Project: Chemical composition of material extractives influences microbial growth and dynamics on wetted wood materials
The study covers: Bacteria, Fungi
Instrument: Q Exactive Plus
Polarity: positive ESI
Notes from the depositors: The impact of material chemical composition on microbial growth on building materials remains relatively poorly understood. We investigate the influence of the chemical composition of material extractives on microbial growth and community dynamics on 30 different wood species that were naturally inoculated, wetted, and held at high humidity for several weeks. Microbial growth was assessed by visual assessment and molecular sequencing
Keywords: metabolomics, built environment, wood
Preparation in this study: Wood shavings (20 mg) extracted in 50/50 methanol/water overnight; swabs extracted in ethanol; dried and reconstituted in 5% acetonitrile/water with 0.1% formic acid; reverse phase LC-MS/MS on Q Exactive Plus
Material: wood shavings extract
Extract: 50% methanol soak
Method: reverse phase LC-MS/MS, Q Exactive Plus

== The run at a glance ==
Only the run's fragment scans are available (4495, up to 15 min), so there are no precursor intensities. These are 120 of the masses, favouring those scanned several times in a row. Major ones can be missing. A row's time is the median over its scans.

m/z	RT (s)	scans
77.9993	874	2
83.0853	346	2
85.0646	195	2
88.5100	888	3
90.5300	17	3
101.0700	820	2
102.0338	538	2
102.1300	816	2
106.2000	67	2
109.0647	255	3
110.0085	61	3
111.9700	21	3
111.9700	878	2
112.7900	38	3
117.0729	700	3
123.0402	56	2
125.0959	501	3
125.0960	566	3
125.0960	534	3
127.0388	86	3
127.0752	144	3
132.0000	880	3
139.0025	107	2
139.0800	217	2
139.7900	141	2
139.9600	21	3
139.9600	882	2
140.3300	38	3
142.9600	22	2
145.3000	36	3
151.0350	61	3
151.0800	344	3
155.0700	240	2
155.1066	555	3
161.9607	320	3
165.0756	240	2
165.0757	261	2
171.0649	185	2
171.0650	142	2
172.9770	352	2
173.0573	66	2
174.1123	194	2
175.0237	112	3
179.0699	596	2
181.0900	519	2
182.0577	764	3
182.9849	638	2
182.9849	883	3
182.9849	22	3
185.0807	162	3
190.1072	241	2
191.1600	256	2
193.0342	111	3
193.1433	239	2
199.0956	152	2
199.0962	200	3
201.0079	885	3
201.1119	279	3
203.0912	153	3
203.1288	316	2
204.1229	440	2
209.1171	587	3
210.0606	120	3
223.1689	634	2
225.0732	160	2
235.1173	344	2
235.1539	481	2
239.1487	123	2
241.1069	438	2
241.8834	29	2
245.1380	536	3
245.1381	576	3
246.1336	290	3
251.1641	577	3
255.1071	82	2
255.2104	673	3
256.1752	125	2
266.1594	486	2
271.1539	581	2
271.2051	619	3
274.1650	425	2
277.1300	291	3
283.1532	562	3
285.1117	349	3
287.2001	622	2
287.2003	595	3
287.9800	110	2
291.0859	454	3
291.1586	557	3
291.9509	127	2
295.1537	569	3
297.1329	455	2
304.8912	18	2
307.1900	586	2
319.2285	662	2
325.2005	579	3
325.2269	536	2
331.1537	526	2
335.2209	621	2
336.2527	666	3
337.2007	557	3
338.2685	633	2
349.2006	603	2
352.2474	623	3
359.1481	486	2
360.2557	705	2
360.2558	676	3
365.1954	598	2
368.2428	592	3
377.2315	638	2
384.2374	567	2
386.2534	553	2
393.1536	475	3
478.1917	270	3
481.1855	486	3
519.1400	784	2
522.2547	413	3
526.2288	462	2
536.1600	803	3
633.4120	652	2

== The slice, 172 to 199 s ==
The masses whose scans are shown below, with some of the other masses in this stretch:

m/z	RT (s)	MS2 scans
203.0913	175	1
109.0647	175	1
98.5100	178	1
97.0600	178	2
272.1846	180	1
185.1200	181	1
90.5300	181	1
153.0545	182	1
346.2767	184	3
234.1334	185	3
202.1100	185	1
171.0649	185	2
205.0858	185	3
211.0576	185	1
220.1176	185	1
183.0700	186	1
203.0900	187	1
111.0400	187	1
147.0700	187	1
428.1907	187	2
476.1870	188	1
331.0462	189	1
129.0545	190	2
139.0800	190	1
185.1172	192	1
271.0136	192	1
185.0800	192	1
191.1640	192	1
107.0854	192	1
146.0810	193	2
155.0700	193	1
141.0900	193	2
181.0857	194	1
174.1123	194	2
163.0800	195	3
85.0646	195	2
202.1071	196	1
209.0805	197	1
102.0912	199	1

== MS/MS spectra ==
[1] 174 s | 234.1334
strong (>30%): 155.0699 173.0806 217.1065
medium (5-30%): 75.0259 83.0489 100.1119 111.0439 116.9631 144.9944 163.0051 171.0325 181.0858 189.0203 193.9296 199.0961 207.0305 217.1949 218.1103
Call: The ion is C10H20NO5+. Confidence 1.00.
Peaks: 83.0489 C5H7O+; 111.0439 C6H7O2+; 155.0699 C8H11O3+; 173.0806 C8H13O4+ loss of C2H7NO; 181.0858 C10H13O3+ loss of 2 H2O + NH3; 199.0961 C10H15O4+ loss of H2O + NH3; 217.1065 C10H17O5+ loss of NH3

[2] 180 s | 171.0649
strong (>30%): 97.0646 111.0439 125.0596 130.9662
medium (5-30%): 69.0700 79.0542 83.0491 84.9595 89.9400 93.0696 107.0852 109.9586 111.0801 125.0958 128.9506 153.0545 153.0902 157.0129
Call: Likely formula C8H10O4 ([M+H]+, ion C8H11O4+). Confidence 0.95.
Peaks: 69.0700 C5H9+; 79.0542 C6H7+ loss of C2H4O4; 83.0491 C5H7O+ loss of C3H4O3; 93.0696 C7H9+ loss of CH2O4; 97.0646 C6H9O+ loss of C2H2O3; 111.0439 C6H7O2+ loss of C2H4O2; 125.0596 C7H9O2+ loss of CH2O2; 153.0545 C8H9O3+ loss of H2O

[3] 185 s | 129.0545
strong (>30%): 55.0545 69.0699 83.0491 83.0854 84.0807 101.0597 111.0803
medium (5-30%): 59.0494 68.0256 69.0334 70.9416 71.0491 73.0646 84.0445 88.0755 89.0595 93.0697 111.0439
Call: Losses from the precursor: H2O to 111.0439, CO to 101.0597, CH2O2 to 83.0491, C2H2O3 to 55.0545. Small ions: 111.0439 C6H7O2+, 101.0597 C5H9O2+, 89.0595 C4H9O2+, 84.0445 C4H6NO+, 83.0491 C5H7O+, 73.0646 C4H9O+, 71.0491 C4H7O+, 69.0699 C5H9+, 69.0334 C4H5O+, 59.0494 C3H7O+, 55.0545 C4H7+.

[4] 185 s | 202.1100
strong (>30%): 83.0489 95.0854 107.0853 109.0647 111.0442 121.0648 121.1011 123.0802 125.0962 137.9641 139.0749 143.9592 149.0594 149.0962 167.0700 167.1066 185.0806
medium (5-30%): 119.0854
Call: Small ions: 125.0962 C8H13O+, 121.1011 C9H13+, 107.0853 C8H11+, 95.0854 C7H11+.

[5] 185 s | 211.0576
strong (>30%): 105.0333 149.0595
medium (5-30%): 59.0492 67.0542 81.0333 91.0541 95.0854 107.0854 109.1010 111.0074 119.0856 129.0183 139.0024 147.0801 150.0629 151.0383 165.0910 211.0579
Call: Small ions: 129.0183 C5H5O4+, 81.0333 C5H5O+, 67.0542 C5H7+, 59.0492 C3H7O+.

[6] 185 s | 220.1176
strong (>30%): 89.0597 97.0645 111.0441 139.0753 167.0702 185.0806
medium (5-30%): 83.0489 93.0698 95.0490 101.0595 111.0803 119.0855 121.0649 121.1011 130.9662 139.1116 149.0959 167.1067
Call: Likely formula C9H14O5 ([M+NH4]+, ion C9H18NO5+). Confidence 0.90.
Peaks: 83.0489 C5H7O+; 89.0597 C4H9O2+; 93.0698 C7H9+; 95.0490 C6H7O+; 97.0645 C6H9O+; 101.0595 C5H9O2+; 111.0441 C6H7O2+; 111.0803 C7H11O+; 121.0649 C8H9O+; 139.0753 C8H11O2+; 167.0702 C9H11O3+ loss of 2 H2O + NH3; 185.0806 C9H13O4+ loss of H2O + NH3

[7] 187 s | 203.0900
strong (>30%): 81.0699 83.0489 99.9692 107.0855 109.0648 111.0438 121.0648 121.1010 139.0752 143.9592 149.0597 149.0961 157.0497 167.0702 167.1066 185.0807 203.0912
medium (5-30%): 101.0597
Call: Small ions: 149.0961 C10H13O+, 111.0438 C6H7O2+, 109.0648 C7H9O+, 101.0597 C5H9O2+, 83.0489 C5H7O+, 81.0699 C6H9+.

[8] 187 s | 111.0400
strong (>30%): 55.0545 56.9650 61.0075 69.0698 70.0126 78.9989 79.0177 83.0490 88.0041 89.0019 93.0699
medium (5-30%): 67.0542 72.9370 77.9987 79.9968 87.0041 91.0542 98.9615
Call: Losses from the precursor: CH5N to 79.9968. Small ions: 55.0545 C4H7+.

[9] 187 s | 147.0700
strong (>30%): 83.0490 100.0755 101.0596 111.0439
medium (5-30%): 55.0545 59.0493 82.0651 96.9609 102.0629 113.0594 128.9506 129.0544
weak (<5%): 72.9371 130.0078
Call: Small ions: 100.0755 C5H10NO+, 82.0651 C5H8N+, 55.0545 C4H7+.

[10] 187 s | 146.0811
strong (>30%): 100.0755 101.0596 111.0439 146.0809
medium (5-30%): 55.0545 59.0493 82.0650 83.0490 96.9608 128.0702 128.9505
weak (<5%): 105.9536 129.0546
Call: Likely formula C6H11NO3 ([M+H]+, ion C6H12NO3+). Confidence 0.81.
Peaks: 55.0545 C4H7+ loss of C2H5NO3; 59.0493 C3H7O+ loss of C3H5NO2; 82.0650 C5H8N+ loss of CH2O2 + H2O; 83.0490 C5H7O+ loss of CH5NO2; 100.0755 C5H10NO+ loss of CH2O2; 101.0596 C5H9O2+ loss of CH3NO; 111.0439 C6H7O2+ loss of H2O + NH3; 128.0702 C6H10NO2+ loss of H2O; 129.0546 C6H9O3+ loss of NH3; 146.0809 C6H12NO3+ precursor

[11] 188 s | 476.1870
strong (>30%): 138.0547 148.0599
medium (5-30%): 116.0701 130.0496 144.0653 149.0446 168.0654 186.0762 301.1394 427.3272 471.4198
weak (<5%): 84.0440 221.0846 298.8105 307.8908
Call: Level 3: C19H29N3O11 | [M+H]+ | (anNAM)-Ae or isomer | C(CC(NC(=O)C(C)NC(=O)C(C)OC1C(O)C2COC(O2)C1NC(C)=O)C(=O)O)C(=O)O. (Carboxylic acids and derivatives).
Peaks: 116.0701 C5H10NO2+; 130.0496 C5H8NO3+; 138.0547 C7H8NO2+; 144.0653 C6H10NO3+; 148.0599 C5H10NO4+; 168.0654 C8H10NO3+; 186.0762 C8H12NO4+; 301.1394 C13H21N2O6+

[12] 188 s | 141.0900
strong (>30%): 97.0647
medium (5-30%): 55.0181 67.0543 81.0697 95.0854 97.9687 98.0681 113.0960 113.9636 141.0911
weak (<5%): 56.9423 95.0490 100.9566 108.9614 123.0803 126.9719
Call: The ion is C8H13O2+. Confidence 1.00.
Peaks: 55.0181 C3H3O+ loss of C5H10O; 67.0543 C5H7+ loss of C3H6O2; 81.0697 C6H9+ loss of C2H4O2; 95.0490 C6H7O+ loss of C2H6O; 95.0854 C7H11+ loss of CH2O2; 97.0647 C6H9O+ loss of C2H4O; 113.0960 C7H13O+ loss of CO; 123.0803 C8H11O+ loss of H2O; 141.0911 C8H13O2+ precursor
Candidates for C8H12O2 [M+H]+, with the chance of each: 23% ethenyl hex-2-enoate, C=COC(=O)C=CCCC; 7% 6-ethenoxyhex-1-en-3-one, C=COCCCC(=O)C=C; 5% CCCC=CC(=O)CC=O (in silico); 4% 5-oxooct-6-enal, CC=CC(=O)CCCC=O; 4% ethenyl 4-methylpent-2-enoate, C=COC(=O)C=CC(C)C; 57% none of these

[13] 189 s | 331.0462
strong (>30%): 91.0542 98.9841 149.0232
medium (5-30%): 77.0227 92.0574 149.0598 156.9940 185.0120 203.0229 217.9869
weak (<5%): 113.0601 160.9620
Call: Small ions: 91.0542 C7H7+, 77.0227 C2H5O3+.

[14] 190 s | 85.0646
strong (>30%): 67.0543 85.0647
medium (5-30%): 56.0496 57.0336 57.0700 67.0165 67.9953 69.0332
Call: Losses from the precursor: H2O to 67.0543, CO to 57.0700, C2H4 to 57.0336. Small ions: 69.0332 C4H5O+, 67.0543 C5H7+, 57.0700 C4H9+, 57.0336 C3H5O+, 56.0496 C3H6N+.

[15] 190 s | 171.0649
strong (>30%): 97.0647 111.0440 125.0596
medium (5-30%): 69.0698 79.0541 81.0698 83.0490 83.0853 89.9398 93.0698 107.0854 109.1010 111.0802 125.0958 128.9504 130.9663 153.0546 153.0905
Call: The ion is C8H11O4+. Confidence 1.00.
Peaks: 69.0698 C5H9+; 79.0541 C6H7+ loss of C2H4O4; 81.0698 C6H9+ loss of C2H2O4; 83.0490 C5H7O+ loss of C3H4O3; 83.0853 C6H11+ loss of C2O4; 93.0698 C7H9+ loss of CH2O4; 97.0647 C6H9O+ loss of C2H2O3; 111.0440 C6H7O2+ loss of C2H4O2; 125.0596 C7H9O2+ loss of CH2O2; 153.0546 C8H9O3+ loss of H2O

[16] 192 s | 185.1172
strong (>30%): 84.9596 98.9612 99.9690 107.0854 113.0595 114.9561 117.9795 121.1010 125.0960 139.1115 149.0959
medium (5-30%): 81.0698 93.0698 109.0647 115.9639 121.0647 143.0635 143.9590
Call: Likely formula C10H16O3 ([M+H]+, ion C10H17O3+). Confidence 0.77.
Peaks: 81.0698 C6H9+; 93.0698 C7H9+ loss of C3H8O3; 107.0854 C8H11+ loss of C2H6O3; 109.0647 C7H9O+ loss of C3H8O2; 113.0595 C6H9O2+ loss of C4H8O; 121.0647 C8H9O+; 121.1010 C9H13+ loss of CH2O2 + H2O; 125.0960 C8H13O+ loss of C2H4O2; 139.1115 C9H15O+ loss of CH2O2; 149.0959 C10H13O+ loss of 2 H2O

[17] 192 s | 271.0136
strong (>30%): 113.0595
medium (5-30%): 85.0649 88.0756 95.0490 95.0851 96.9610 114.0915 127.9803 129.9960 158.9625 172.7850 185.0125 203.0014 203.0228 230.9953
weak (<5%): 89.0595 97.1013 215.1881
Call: Losses from the precursor: C3H2O3 to 185.0125. Small ions: 113.0595 C6H9O2+, 85.0649 C5H9O+.

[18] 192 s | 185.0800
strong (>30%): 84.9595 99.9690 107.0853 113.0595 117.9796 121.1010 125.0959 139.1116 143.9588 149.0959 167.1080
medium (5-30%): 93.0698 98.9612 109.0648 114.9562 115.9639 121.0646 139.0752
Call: Tentative composition C9H13O4+. Another ion of the same compound would help confirm this. Some main peaks are unassigned, so the spectrum may be mixed.

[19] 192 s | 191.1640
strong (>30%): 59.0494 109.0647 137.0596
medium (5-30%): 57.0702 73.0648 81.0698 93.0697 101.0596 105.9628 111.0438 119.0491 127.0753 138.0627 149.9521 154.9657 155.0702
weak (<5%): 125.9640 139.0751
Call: Tentative composition C10H23O3+. Some main peaks are unassigned, so the spectrum may be mixed.

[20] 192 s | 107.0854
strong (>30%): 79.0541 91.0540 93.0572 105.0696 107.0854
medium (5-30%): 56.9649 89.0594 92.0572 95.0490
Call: The ion is C8H11+. Confidence 1.00.
Peaks: 79.0541 C6H7+ loss of C2H4; 91.0540 C7H7+ loss of CH4; 107.0854 C8H11+ precursor
Candidates for C8H12O [M+H-H2O]+, with the chance of each: 7% 2,5-dimethylcyclohexa-2,4-dien-1-ol, CC1=CC=C(C)C(O)C1; 6% 1,5-dimethylcyclohexa-2,4-dien-1-ol, CC1=CC=CC(C)(O)C1; 5% 1,4-dimethylcyclohexa-2,4-dien-1-ol, CC1=CCC(C)(O)C=C1; 82% none of these

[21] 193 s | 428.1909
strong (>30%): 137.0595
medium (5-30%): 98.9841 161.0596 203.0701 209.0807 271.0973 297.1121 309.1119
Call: Tentatively COc1cc(C(O)C(CO)Oc2ccc(C(O)C(O)CO)cc2OC)ccc1O or a related isomer (C20H26O9, [M+NH4]+). Confidence 0.51.
Peaks: 137.0595 C8H9O2+; 161.0596 C10H9O2+; 203.0701 C12H11O3+; 209.0807 C11H13O4+; 297.1121 C18H17O4+; 309.1119 C19H17O4+
Candidates for C20H26O9 [M+NH4]+, with the chance of each: 31% COc1cc(C(O)C(CO)Oc2ccc(C(O)C(O)CO)cc2OC)ccc1O; 69% none of these

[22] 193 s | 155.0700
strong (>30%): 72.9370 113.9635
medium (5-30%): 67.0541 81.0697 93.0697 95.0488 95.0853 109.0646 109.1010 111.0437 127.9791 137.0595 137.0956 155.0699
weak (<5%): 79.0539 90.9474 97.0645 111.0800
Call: Likely formula C8H10O3 ([M+H]+, ion C8H11O3+). Some main peaks are unassigned, so the spectrum may be mixed.

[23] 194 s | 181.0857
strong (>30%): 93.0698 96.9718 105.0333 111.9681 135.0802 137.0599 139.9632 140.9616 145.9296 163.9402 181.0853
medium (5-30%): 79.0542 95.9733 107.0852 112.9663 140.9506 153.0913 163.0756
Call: The ion is C10H13O3+. Some main peaks are unassigned, so the spectrum may be mixed.

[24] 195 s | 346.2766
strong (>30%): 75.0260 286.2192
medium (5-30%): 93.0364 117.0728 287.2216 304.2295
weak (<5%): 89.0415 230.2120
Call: Losses from the precursor: C3H6 to 304.2295. Formula candidates: C19H40NO2S+, score 0.80. Top candidate: [M+H]+ of C19H39NO2S. Under C19H40NO2S+: assigned ions: 304.2295 C16H34NO2S+, 286.2192 C16H32NOS+, 230.2120 C13H28NO2+, 117.0728 C6H13S+, 93.0364 C3H9OS+, 89.0415 C4H9S+, 75.0260 C3H7S+.

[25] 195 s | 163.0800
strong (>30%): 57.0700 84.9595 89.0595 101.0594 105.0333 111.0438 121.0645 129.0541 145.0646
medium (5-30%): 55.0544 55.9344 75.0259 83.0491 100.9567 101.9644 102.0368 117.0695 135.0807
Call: Small ions: 101.0594 C5H9O2+, 89.0595 C4H9O2+, 57.0700 C4H9+, 55.0544 C4H7+.

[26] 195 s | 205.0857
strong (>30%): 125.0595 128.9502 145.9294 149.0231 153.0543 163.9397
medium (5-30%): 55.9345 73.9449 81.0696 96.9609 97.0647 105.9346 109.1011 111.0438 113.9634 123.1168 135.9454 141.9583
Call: The ion is C12H13O3+. This scan alone may not settle the call. Some main peaks are unassigned, so the spectrum may be mixed.

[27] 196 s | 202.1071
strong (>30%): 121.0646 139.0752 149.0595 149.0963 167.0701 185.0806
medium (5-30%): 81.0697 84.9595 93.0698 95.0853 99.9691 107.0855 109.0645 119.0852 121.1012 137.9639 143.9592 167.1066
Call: Tentative composition C9H16NO4+. This spectrum alone may not be enough to confirm it. Confidence 0.79.
Peaks: 81.0697 C6H9+; 93.0698 C7H9+; 95.0853 C7H11+; 107.0855 C8H11+ loss of CH5NO4; 109.0645 C7H9O+ loss of C2H7NO3; 121.0646 C8H9O+; 139.0752 C8H11O2+ loss of CH5NO2; 149.0595 C9H9O2+ loss of 2 H2O + NH3; 167.0701 C9H11O3+ loss of H2O + NH3; 185.0806 C9H13O4+ loss of NH3
Candidates for C9H12O4 [M+NH4]+, with the chance of each: 11% O=C1CCC(CC2CCC(=O)O2)O1 (in silico); 89% none of these

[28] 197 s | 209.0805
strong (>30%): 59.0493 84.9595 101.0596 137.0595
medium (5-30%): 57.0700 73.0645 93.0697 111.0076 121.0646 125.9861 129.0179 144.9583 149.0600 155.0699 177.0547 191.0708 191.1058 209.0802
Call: The ion is C11H13O4+. Confidence 1.00.
Peaks: 57.0700 C4H9+; 59.0493 C3H7O+; 73.0645 C4H9O+; 93.0697 C7H9+; 101.0596 C5H9O2+; 111.0076 C5H3O3+ loss of C6H10O; 121.0646 C8H9O+ loss of C3H4O3; 129.0179 C5H5O4+ loss of C6H8; 137.0595 C8H9O2+ loss of C3H4O2; 149.0600 C9H9O2+ loss of C2H4O2; 155.0699 C8H11O3+ loss of C3H2O; 177.0547 C10H9O3+ loss of CH4O; 191.0708 C11H11O3+ loss of H2O; 209.0802 C11H13O4+ precursor
Candidates for C11H12O4 [M+H]+, with the chance of each: 19% Sinapaldehyde, COc1cc(C=CC=O)cc(OC)c1O; 6% Methyl ferulate, COC(=O)C=Cc1ccc(O)c(OC)c1; 75% none of these

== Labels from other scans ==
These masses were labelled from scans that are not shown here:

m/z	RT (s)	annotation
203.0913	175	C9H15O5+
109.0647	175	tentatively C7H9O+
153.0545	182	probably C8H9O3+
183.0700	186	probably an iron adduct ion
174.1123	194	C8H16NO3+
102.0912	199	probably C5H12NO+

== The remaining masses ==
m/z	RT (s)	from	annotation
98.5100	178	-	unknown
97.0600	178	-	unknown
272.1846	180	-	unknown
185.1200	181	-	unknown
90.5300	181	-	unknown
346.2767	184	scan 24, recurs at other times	unknown (perhaps background, or a peak's tail)
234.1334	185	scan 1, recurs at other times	C10H20NO5+ (perhaps background, or a peak's tail)
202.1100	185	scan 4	unknown
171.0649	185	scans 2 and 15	probably C8H10O4 [M+H]+
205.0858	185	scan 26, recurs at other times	probably C12H13O3+ (the spectrum may be mixed) (perhaps background, or a peak's tail)
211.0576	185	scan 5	unknown
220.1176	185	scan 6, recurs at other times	probably C9H14O5 [M+NH4]+ (perhaps background, or a peak's tail)
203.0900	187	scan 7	unknown
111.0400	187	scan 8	unknown
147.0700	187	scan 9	unknown
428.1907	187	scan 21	tentatively COc1cc(C(O)C(CO)Oc2ccc(C(O)C(O)CO)cc2OC)ccc1O or an isomer, C20H26O9 [M+NH4]+
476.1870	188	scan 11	tentatively (anNAM)-Ae or an isomer, C19H29N3O11 [M+H]+
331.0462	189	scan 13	unknown
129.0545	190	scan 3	unknown
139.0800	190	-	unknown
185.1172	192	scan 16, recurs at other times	probably C10H16O3 [M+H]+ (perhaps background, or a peak's tail)
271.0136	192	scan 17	unknown
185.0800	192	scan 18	tentatively C9H13O4+ (the spectrum may be mixed)
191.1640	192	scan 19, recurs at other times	tentatively C10H23O3+ (the spectrum may be mixed) (perhaps background, or a peak's tail)
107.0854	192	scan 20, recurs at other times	C8H11+ (perhaps background, or a peak's tail)
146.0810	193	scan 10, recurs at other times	probably C6H11NO3 [M+H]+ (perhaps background, or a peak's tail)
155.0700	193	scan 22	probably C8H10O3 [M+H]+ (the spectrum may be mixed)
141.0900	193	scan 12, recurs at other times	C8H13O2+ (perhaps background, or a peak's tail)
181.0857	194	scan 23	probably C10H13O3+ (the spectrum may be mixed)
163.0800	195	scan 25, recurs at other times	unknown (perhaps background, or a peak's tail)
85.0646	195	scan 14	unknown
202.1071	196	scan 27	tentatively C9H16NO4+
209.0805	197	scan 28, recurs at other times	C11H13O4+ (perhaps background, or a peak's tail)